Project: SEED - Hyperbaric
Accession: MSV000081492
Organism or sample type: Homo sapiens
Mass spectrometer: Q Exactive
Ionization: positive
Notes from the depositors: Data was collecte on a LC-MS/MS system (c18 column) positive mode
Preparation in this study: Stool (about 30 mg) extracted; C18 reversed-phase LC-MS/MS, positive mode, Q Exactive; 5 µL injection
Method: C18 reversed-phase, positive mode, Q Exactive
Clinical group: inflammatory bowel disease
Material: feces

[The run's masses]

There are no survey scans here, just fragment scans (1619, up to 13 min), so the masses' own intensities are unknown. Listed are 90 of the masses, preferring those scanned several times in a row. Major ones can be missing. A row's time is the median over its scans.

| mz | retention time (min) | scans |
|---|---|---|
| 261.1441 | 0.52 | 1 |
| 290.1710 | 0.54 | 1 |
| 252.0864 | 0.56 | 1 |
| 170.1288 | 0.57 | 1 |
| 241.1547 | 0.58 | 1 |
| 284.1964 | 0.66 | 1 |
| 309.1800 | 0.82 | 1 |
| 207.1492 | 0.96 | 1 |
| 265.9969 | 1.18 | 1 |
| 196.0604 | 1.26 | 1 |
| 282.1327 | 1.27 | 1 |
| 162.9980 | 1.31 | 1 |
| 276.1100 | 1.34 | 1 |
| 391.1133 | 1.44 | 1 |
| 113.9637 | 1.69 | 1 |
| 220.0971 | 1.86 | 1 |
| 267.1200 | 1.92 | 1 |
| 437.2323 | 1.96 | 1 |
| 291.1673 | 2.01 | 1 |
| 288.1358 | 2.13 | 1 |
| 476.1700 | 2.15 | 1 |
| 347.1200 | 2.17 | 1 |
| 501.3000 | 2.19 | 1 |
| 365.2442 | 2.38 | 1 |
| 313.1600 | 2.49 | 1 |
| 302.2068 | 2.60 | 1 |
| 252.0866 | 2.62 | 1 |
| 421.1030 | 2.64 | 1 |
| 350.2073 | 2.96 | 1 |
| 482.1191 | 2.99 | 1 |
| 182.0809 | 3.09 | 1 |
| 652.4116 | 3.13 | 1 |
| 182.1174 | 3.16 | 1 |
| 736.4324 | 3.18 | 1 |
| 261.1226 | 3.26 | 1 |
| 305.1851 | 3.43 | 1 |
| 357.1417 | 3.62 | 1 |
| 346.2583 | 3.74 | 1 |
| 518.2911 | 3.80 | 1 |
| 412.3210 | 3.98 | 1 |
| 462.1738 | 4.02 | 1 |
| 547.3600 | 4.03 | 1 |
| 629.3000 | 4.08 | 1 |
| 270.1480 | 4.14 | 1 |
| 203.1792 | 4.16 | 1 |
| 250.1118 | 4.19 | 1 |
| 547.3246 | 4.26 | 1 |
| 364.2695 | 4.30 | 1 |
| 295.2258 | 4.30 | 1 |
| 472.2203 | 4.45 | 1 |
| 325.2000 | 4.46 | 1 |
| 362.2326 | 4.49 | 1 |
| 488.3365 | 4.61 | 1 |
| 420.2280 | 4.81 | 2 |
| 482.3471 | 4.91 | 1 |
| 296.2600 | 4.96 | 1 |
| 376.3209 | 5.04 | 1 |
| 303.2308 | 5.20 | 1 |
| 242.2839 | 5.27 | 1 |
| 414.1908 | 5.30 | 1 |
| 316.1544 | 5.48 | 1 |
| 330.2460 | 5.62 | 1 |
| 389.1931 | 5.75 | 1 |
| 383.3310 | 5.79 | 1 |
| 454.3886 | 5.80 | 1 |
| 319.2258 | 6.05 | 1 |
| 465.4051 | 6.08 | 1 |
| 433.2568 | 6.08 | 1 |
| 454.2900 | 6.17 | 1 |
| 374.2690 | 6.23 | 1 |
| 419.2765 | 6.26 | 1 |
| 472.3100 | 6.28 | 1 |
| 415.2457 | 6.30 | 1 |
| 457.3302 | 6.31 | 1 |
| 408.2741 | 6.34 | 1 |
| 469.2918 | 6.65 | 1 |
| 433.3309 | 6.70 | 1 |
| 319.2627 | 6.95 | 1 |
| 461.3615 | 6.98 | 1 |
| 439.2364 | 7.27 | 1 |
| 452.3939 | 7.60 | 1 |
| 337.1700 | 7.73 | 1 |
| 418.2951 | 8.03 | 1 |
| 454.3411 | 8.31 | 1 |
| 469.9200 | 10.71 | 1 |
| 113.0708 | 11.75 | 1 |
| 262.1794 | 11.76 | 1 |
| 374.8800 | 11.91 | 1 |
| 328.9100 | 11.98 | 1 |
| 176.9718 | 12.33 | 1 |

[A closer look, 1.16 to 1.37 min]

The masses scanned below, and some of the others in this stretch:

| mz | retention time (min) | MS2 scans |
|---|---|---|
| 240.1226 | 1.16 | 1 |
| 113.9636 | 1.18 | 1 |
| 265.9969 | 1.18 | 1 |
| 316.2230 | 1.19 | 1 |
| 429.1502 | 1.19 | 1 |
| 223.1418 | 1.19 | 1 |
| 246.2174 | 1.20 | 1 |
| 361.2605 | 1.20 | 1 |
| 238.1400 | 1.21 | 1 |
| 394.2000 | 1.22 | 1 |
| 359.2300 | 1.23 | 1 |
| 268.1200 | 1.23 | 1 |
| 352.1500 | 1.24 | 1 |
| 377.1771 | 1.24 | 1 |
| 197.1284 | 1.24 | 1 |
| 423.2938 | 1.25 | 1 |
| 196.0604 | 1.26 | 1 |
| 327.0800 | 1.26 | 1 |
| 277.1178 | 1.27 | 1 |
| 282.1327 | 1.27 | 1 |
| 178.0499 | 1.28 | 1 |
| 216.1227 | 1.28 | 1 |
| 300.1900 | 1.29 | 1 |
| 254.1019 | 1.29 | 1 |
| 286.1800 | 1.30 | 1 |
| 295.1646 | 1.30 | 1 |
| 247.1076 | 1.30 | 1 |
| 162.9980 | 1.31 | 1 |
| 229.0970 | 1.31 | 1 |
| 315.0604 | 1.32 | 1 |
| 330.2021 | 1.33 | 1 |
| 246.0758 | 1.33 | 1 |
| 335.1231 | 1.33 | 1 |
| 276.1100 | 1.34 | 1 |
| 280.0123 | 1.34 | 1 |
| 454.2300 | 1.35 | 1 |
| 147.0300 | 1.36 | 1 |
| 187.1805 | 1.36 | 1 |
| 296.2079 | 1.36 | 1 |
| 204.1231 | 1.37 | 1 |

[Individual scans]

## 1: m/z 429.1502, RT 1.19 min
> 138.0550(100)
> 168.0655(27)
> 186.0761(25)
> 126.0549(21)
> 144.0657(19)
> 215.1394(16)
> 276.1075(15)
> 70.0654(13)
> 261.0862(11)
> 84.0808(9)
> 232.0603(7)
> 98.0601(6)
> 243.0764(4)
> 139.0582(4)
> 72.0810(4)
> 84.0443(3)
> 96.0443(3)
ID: Best ion formula, uncertain: C18H25N2O10+.
Annotated peaks: m/z 70.0654 C4H8N+; m/z 84.0808 C5H10N+; m/z 98.0601 C5H8NO+; m/z 126.0549 C6H8NO2+; m/z 138.0550 C7H8NO2+; m/z 144.0657 C6H10NO3+; m/z 168.0655 C8H10NO3+; m/z 186.0761 C8H12NO4+; m/z 215.1394 C10H19N2O3+; m/z 232.0603 C12H10NO4+; m/z 261.0862 C13H13N2O4+; m/z 276.1075 C11H18NO7+

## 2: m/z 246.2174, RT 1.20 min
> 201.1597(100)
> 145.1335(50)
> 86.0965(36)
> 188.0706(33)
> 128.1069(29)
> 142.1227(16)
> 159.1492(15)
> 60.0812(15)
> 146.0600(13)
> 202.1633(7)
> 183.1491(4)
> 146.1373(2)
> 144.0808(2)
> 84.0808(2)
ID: The ion is C12H28N3O2+. Likely class: Carboxylic acids and derivatives.
Annotated peaks: m/z 60.0812 C3H10N+; m/z 86.0965 C5H12N+; m/z 128.1069 C7H14NO+; m/z 142.1227 C8H16NO+; m/z 145.1335 C7H17N2O+; m/z 159.1492 C8H19N2O+; m/z 183.1491 C10H19N2O+; m/z 201.1597 C10H21N2O2+

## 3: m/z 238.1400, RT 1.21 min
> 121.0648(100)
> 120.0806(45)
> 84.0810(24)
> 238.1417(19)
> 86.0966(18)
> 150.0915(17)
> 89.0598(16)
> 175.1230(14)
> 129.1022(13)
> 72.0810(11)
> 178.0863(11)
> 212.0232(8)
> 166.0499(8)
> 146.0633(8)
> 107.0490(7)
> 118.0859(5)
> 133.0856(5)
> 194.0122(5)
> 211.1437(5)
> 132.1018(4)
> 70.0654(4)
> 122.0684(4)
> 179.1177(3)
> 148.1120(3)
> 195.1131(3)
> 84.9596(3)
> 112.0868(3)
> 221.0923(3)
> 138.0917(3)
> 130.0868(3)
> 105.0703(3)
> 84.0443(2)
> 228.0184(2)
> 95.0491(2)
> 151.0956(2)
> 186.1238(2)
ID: Low-mass fragments fit 129.1022 C6H13N2O+, 89.0598 C4H9O2+, 86.0966 C5H12N+, 84.0810 C5H10N+, 72.0810 C4H10N+. Possible markers: 89.0598 (polyethylene glycol unit), 86.0966 (leucine or isoleucine immonium), 84.0810 (lysine or pipecolate immonium). No formula scored well. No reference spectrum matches.

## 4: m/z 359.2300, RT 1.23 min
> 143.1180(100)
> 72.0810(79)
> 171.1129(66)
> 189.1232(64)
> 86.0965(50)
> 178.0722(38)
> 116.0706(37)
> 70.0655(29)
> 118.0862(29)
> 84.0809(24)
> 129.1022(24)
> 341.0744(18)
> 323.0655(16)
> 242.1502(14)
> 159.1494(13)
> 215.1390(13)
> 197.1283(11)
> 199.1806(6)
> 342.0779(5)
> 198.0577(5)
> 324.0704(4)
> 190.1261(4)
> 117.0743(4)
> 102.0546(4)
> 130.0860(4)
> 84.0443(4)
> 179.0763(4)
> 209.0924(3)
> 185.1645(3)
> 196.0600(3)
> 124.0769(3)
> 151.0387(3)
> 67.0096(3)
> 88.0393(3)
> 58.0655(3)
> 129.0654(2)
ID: C16H31N4O5+; most likely C16H30N4O5 as [M+H]+. No structure assigned.
Annotated peaks: m/z 70.0655 C4H8N+; m/z 72.0810 C4H10N+; m/z 84.0809 C5H10N+; m/z 86.0965 C5H12N+; m/z 102.0546 C4H8NO2+; m/z 116.0706 C5H10NO2+; m/z 118.0862 C5H12NO2+; m/z 129.1022 C6H13N2O+; m/z 143.1180 C7H15N2O+; m/z 159.1494 C8H19N2O+; m/z 171.1129 C8H15N2O2+; m/z 189.1232 C8H17N2O3+; m/z 197.1283 C10H17N2O2+; m/z 199.1806 C11H23N2O+; m/z 215.1390 C10H19N2O3+; m/z 242.1502 C11H20N3O3+

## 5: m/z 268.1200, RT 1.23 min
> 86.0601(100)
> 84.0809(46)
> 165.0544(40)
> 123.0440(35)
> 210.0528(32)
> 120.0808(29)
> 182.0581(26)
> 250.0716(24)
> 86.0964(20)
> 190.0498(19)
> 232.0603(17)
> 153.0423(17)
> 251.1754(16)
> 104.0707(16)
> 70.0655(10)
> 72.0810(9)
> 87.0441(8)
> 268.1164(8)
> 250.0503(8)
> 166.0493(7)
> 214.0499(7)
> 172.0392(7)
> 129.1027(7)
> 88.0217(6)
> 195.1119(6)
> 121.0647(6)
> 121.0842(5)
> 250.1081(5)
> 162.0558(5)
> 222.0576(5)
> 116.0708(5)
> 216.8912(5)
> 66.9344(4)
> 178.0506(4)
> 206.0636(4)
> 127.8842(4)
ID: Low-mass fragments fit 129.1027 C6H13N2O+, 120.0808 C8H10N+, 116.0708 C5H10NO2+, 104.0707 C4H10NO2+, 87.0441 C4H7O2+, 86.0964 C5H12N+, 86.0601 C4H8NO+, 84.0809 C5H10N+, 72.0810 C4H10N+, 70.0655 C4H8N+. Possible markers: 120.0808 (phenylalanine immonium), 86.0964 (leucine or isoleucine immonium), 84.0809 (lysine or pipecolate immonium). No formula scored well. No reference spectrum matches.

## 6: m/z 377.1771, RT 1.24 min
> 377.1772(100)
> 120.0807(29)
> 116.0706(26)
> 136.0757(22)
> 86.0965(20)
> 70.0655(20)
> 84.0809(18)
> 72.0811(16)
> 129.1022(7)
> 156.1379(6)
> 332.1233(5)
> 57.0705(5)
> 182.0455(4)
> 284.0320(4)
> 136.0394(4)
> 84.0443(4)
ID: Low-mass fragments fit 136.0757 C8H10NO+, 129.1022 C6H13N2O+, 120.0807 C8H10N+, 116.0706 C5H10NO2+, 86.0965 C5H12N+, 84.0809 C5H10N+, 84.0443 C4H6NO+, 72.0811 C4H10N+, 70.0655 C4H8N+, 57.0705 C4H9+. Possible markers: 136.0757 (tyrosine immonium), 120.0807 (phenylalanine immonium), 86.0965 (leucine or isoleucine immonium). No formula scored well. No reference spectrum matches.

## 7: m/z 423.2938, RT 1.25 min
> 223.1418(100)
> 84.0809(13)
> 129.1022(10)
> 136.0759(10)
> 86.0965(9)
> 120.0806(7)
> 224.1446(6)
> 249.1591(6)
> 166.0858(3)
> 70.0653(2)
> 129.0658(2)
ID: Best ion formula, uncertain: C20H40N4NaO4+.
Annotated peaks: m/z 84.0809 C5H10N+; m/z 86.0965 C5H12N+; m/z 120.0806 C8H10N+; m/z 129.1022 C6H13N2O+; m/z 136.0759 C8H10NO+; m/z 223.1418 C10H20N2NaO2+

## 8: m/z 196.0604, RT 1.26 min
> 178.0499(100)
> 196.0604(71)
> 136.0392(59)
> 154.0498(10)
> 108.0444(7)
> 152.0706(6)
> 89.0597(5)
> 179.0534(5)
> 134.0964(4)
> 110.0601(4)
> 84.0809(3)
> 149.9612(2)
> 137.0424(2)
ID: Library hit: N-Acetyl Mesalazine; C9H9NO4; [M+H]+; CC(=O)Nc1ccc(O)c(C(=O)O)c1. Class: Benzenoids / Benzene and substituted derivatives.
Annotated peaks: m/z 108.0444 C6H6NO+; m/z 110.0601 C6H8NO+; m/z 136.0392 C7H6NO2+; m/z 152.0706 C8H10NO2+; m/z 154.0498 C7H8NO3+; m/z 178.0499 C9H8NO3+; m/z 196.0604 C9H10NO4+ (precursor)

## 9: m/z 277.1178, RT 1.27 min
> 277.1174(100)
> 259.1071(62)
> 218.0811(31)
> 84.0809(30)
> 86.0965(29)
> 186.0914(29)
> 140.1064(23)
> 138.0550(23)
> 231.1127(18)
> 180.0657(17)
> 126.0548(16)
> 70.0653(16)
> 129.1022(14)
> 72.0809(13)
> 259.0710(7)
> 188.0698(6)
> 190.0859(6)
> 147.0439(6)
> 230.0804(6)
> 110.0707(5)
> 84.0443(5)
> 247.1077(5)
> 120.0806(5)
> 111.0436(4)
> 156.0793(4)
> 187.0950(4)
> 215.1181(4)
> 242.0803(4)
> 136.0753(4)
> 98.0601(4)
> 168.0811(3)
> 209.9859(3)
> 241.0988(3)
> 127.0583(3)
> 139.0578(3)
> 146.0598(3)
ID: The ion is C14H17N2O4+.
Annotated peaks: m/z 70.0653 C4H8N+; m/z 72.0809 C4H10N+; m/z 84.0443 C4H6NO+; m/z 84.0809 C5H10N+; m/z 86.0965 C5H12N+; m/z 98.0601 C5H8NO+; m/z 111.0436 C6H7O2+; m/z 120.0806 C8H10N+; m/z 126.0548 C6H8NO2+; m/z 129.1022 C6H13N2O+; m/z 136.0753 C8H10NO+; m/z 138.0550 C7H8NO2+; m/z 140.1064 C8H14NO+; m/z 146.0598 C9H8NO+; m/z 147.0439 C9H7O2+; m/z 168.0811 C12H10N+; m/z 180.0657 C9H10NO3+; m/z 186.0914 C12H12NO+; m/z 188.0698 C11H10NO2+; m/z 190.0859 C11H12NO2+; m/z 215.1181 C13H15N2O+; m/z 218.0811 C12H12NO3+; m/z 230.0804 C13H12NO3+; m/z 231.1127 C13H15N2O2+; m/z 242.0803 C14H12NO3+; m/z 247.1077 C13H15N2O3+; m/z 259.1071 C14H15N2O3+; m/z 277.1174 C14H17N2O4+ (precursor)

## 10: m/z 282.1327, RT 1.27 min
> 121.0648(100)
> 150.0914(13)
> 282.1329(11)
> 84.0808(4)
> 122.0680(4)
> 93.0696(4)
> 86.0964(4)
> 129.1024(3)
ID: The ion is C14H20NO5+.
Annotated peaks: m/z 84.0808 C5H10N+; m/z 121.0648 C8H9O+; m/z 150.0914 C9H12NO+; m/z 282.1329 C14H20NO5+ (precursor)

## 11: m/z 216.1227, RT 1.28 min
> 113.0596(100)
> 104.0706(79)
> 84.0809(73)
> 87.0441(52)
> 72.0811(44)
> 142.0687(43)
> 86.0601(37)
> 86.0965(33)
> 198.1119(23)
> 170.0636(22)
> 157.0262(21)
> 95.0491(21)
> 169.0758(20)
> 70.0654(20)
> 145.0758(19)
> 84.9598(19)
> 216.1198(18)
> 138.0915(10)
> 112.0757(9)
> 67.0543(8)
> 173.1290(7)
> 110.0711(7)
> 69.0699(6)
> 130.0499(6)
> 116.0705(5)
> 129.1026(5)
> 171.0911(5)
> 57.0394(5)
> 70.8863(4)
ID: C10H18NO4+; most likely C10H17NO4 as [M+H]+. No structure assigned.
Chance of each structure for C10H17NO4 [M+H]+: Fuscoatramide, CC(=CC(=O)NCCCC(=O)O)CCO (24%); CC(=O)CCCC(=O)NCCCC(=O)O (in silico) (4%); something else (72%)
Annotated peaks: m/z 67.0543 C5H7+; m/z 69.0699 C5H9+; m/z 70.0654 C4H8N+; m/z 72.0811 C4H10N+; m/z 84.0809 C5H10N+; m/z 86.0601 C4H8NO+; m/z 86.0965 C5H12N+; m/z 87.0441 C4H7O2+; m/z 95.0491 C6H7O+; m/z 104.0706 C4H10NO2+; m/z 112.0757 C6H10NO+; m/z 113.0596 C6H9O2+; m/z 116.0705 C5H10NO2+; m/z 130.0499 C5H8NO3+; m/z 138.0915 C8H12NO+; m/z 198.1119 C10H16NO3+

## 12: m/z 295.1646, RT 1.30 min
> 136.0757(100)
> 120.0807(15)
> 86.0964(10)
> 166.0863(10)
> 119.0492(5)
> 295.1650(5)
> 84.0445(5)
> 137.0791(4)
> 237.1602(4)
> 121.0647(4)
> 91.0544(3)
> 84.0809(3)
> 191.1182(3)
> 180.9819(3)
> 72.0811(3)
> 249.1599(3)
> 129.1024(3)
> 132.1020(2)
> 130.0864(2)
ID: [M+H]+ of H-Tyr-Leu-OH (C15H22N2O4); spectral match. CC(C)CC(NC(=O)C(N)Cc1ccc(O)cc1)C(=O)O No standard was run, so an isomer is possible. Class: Organic acids and derivatives / Carboxylic acids and derivatives.
Annotated peaks: m/z 72.0811 C4H10N+; m/z 84.0445 C4H6NO+; m/z 84.0809 C5H10N+; m/z 86.0964 C5H12N+; m/z 91.0544 C7H7+; m/z 119.0492 C8H7O+; m/z 120.0807 C8H10N+; m/z 121.0647 C8H9O+; m/z 129.1024 C6H13N2O+; m/z 130.0864 C6H12NO2+; m/z 132.1020 C6H14NO2+; m/z 136.0757 C8H10NO+; m/z 166.0863 C9H12NO2+; m/z 249.1599 C14H21N2O2+; m/z 295.1650 C15H23N2O4+ (precursor)

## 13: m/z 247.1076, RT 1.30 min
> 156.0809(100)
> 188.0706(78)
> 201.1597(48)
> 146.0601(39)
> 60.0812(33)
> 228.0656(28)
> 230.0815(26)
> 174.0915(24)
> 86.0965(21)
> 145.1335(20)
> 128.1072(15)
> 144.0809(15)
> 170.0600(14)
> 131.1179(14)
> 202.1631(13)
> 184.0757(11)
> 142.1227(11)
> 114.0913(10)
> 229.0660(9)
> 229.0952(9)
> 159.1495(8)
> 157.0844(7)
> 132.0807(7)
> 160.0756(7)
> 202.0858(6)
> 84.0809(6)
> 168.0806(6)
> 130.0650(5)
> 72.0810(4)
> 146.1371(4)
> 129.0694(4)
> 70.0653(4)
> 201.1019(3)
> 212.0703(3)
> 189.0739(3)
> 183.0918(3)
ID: C13H15N2O3+; most likely C13H14N2O3 as [M+H]+. No structure assigned.
Annotated peaks: m/z 60.0812 C3H10N+; m/z 72.0810 C4H10N+; m/z 84.0809 C5H10N+; m/z 130.0650 C9H8N+; m/z 132.0807 C9H10N+; m/z 144.0809 C10H10N+; m/z 146.0601 C9H8NO+; m/z 156.0809 C11H10N+; m/z 160.0756 C10H10NO+; m/z 168.0806 C12H10N+; m/z 170.0600 C11H8NO+; m/z 174.0915 C11H12NO+; m/z 184.0757 C12H10NO+; m/z 188.0706 C11H10NO2+; m/z 202.0858 C12H12NO2+; m/z 230.0815 C13H12NO3+

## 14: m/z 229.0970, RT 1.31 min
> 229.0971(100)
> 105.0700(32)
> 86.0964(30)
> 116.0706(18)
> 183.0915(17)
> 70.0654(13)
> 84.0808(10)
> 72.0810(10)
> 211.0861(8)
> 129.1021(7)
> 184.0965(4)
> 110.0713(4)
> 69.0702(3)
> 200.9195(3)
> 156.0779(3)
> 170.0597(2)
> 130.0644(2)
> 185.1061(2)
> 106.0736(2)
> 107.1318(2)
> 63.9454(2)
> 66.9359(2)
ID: Elutes with scan 13, and together they fit one molecule, C13H14N2O3, as [M+H]+ there and [M+H-H2O]+ here. That would make the ion C13H13N2O2+.

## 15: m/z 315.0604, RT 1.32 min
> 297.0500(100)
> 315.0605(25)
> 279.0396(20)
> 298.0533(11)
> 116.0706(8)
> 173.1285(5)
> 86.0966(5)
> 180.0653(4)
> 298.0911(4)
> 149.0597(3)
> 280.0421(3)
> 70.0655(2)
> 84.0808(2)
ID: C15H11N2O6+; most likely C15H10N2O6 as [M+H]+. No structure assigned.
Annotated peaks: m/z 297.0500 C15H9N2O5+; m/z 315.0605 C15H11N2O6+ (precursor)

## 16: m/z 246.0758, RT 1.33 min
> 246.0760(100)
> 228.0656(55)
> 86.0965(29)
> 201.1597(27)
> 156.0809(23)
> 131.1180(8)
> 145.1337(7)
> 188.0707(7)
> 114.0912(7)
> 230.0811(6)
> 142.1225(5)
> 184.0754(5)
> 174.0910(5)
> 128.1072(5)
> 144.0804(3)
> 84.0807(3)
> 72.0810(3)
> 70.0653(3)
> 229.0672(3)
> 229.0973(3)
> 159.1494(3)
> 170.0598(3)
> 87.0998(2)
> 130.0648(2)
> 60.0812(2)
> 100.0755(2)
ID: The ion is C13H12NO4+.
Annotated peaks: m/z 144.0804 C10H10N+; m/z 156.0809 C11H10N+; m/z 170.0598 C11H8NO+; m/z 174.0910 C11H12NO+; m/z 184.0754 C12H10NO+; m/z 188.0707 C11H10NO2+; m/z 228.0656 C13H10NO3+; m/z 246.0760 C13H12NO4+ (precursor)

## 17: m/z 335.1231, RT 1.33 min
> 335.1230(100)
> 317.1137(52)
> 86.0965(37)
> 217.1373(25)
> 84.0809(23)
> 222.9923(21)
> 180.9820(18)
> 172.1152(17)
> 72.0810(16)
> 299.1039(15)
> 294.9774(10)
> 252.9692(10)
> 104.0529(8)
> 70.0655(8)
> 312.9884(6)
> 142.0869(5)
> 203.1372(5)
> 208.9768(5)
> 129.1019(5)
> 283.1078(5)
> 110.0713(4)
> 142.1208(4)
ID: Best ion formula, uncertain: C16H19N2O6+. Another ion of the same compound would help confirm this.
Annotated peaks: m/z 70.0655 C4H8N+; m/z 72.0810 C4H10N+; m/z 84.0809 C5H10N+; m/z 86.0965 C5H12N+; m/z 129.1019 C6H13N2O+; m/z 142.0869 C7H12NO2+; m/z 299.1039 C16H15N2O4+; m/z 317.1137 C16H17N2O5+; m/z 335.1230 C16H19N2O6+ (precursor)

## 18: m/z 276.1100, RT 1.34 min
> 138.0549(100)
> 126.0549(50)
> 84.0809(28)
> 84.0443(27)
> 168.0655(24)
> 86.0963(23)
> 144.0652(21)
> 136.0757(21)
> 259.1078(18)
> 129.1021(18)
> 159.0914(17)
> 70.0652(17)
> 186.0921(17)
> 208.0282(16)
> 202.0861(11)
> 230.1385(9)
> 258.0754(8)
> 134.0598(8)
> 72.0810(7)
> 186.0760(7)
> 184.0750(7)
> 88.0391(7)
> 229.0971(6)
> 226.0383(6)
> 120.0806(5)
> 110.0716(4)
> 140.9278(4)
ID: Low-mass fragments fit 168.0655 C8H10NO3+, 159.0914 C10H11N2+, 144.0652 C6H10NO3+, 138.0549 C7H8NO2+, 136.0757 C8H10NO+, 126.0549 C6H8NO2+, 120.0806 C8H10N+, 88.0391 C3H6NO2+, 86.0963 C5H12N+, 84.0809 C5H10N+, 84.0443 C4H6NO+, 72.0810 C4H10N+, 70.0652 C4H8N+. Possible markers: 159.0914 (tryptophan immonium), 136.0757 (tyrosine immonium), 84.0809 (lysine or pipecolate immonium). No formula scored well. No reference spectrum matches.

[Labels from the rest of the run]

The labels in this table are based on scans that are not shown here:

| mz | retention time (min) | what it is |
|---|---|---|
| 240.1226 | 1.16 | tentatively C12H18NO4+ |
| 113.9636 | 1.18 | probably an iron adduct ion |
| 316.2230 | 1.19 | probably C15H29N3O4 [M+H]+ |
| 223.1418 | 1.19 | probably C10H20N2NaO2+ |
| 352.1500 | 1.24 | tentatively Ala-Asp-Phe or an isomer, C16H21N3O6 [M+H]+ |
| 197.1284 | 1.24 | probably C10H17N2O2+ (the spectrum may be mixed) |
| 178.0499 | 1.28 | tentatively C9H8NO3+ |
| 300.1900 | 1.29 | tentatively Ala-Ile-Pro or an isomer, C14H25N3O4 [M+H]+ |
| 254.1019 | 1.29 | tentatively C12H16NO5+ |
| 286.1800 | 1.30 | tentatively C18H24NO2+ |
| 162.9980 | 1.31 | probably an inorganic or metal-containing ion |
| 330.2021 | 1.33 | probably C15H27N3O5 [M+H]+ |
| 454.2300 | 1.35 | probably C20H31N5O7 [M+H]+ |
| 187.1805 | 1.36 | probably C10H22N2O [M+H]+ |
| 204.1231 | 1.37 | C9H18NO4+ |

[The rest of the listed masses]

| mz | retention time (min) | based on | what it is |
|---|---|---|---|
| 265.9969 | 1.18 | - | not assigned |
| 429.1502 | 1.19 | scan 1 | tentatively C18H25N2O10+ |
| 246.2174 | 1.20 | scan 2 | C12H28N3O2+ |
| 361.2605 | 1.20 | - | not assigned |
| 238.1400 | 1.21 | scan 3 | not assigned |
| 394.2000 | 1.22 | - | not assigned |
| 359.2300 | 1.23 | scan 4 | probably C16H30N4O5 [M+H]+ |
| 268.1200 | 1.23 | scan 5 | not assigned |
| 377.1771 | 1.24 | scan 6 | not assigned |
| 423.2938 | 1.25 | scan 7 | tentatively C20H40N4NaO4+ |
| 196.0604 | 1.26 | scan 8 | putatively N-Acetyl Mesalazine, C9H9NO4 [M+H]+ |
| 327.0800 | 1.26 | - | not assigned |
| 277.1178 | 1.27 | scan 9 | C14H17N2O4+ |
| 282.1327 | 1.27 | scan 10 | C14H20NO5+ |
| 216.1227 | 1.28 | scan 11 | probably C10H17NO4 [M+H]+ |
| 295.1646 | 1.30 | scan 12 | putatively H-Tyr-Leu-OH or an isomer, C15H22N2O4 [M+H]+ |
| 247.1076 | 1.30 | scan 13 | probably C13H14N2O3 [M+H]+ |
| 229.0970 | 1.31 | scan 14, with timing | probably [M+H-H2O]+ of the molecule that gives 247.1076 (C13H14N2O3) |
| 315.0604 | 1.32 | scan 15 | probably C15H10N2O6 [M+H]+ |
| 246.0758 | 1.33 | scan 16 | C13H12NO4+ |
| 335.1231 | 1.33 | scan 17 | tentatively C16H19N2O6+ |
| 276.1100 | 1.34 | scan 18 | not assigned |
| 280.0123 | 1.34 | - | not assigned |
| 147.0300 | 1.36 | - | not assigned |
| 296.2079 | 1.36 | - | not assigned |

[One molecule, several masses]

- At 1.30 min, 2 masses probably come from one molecule, C13H14N2O3: 247.1076 [M+H]+ and 229.0970 [M+H-H2O]+.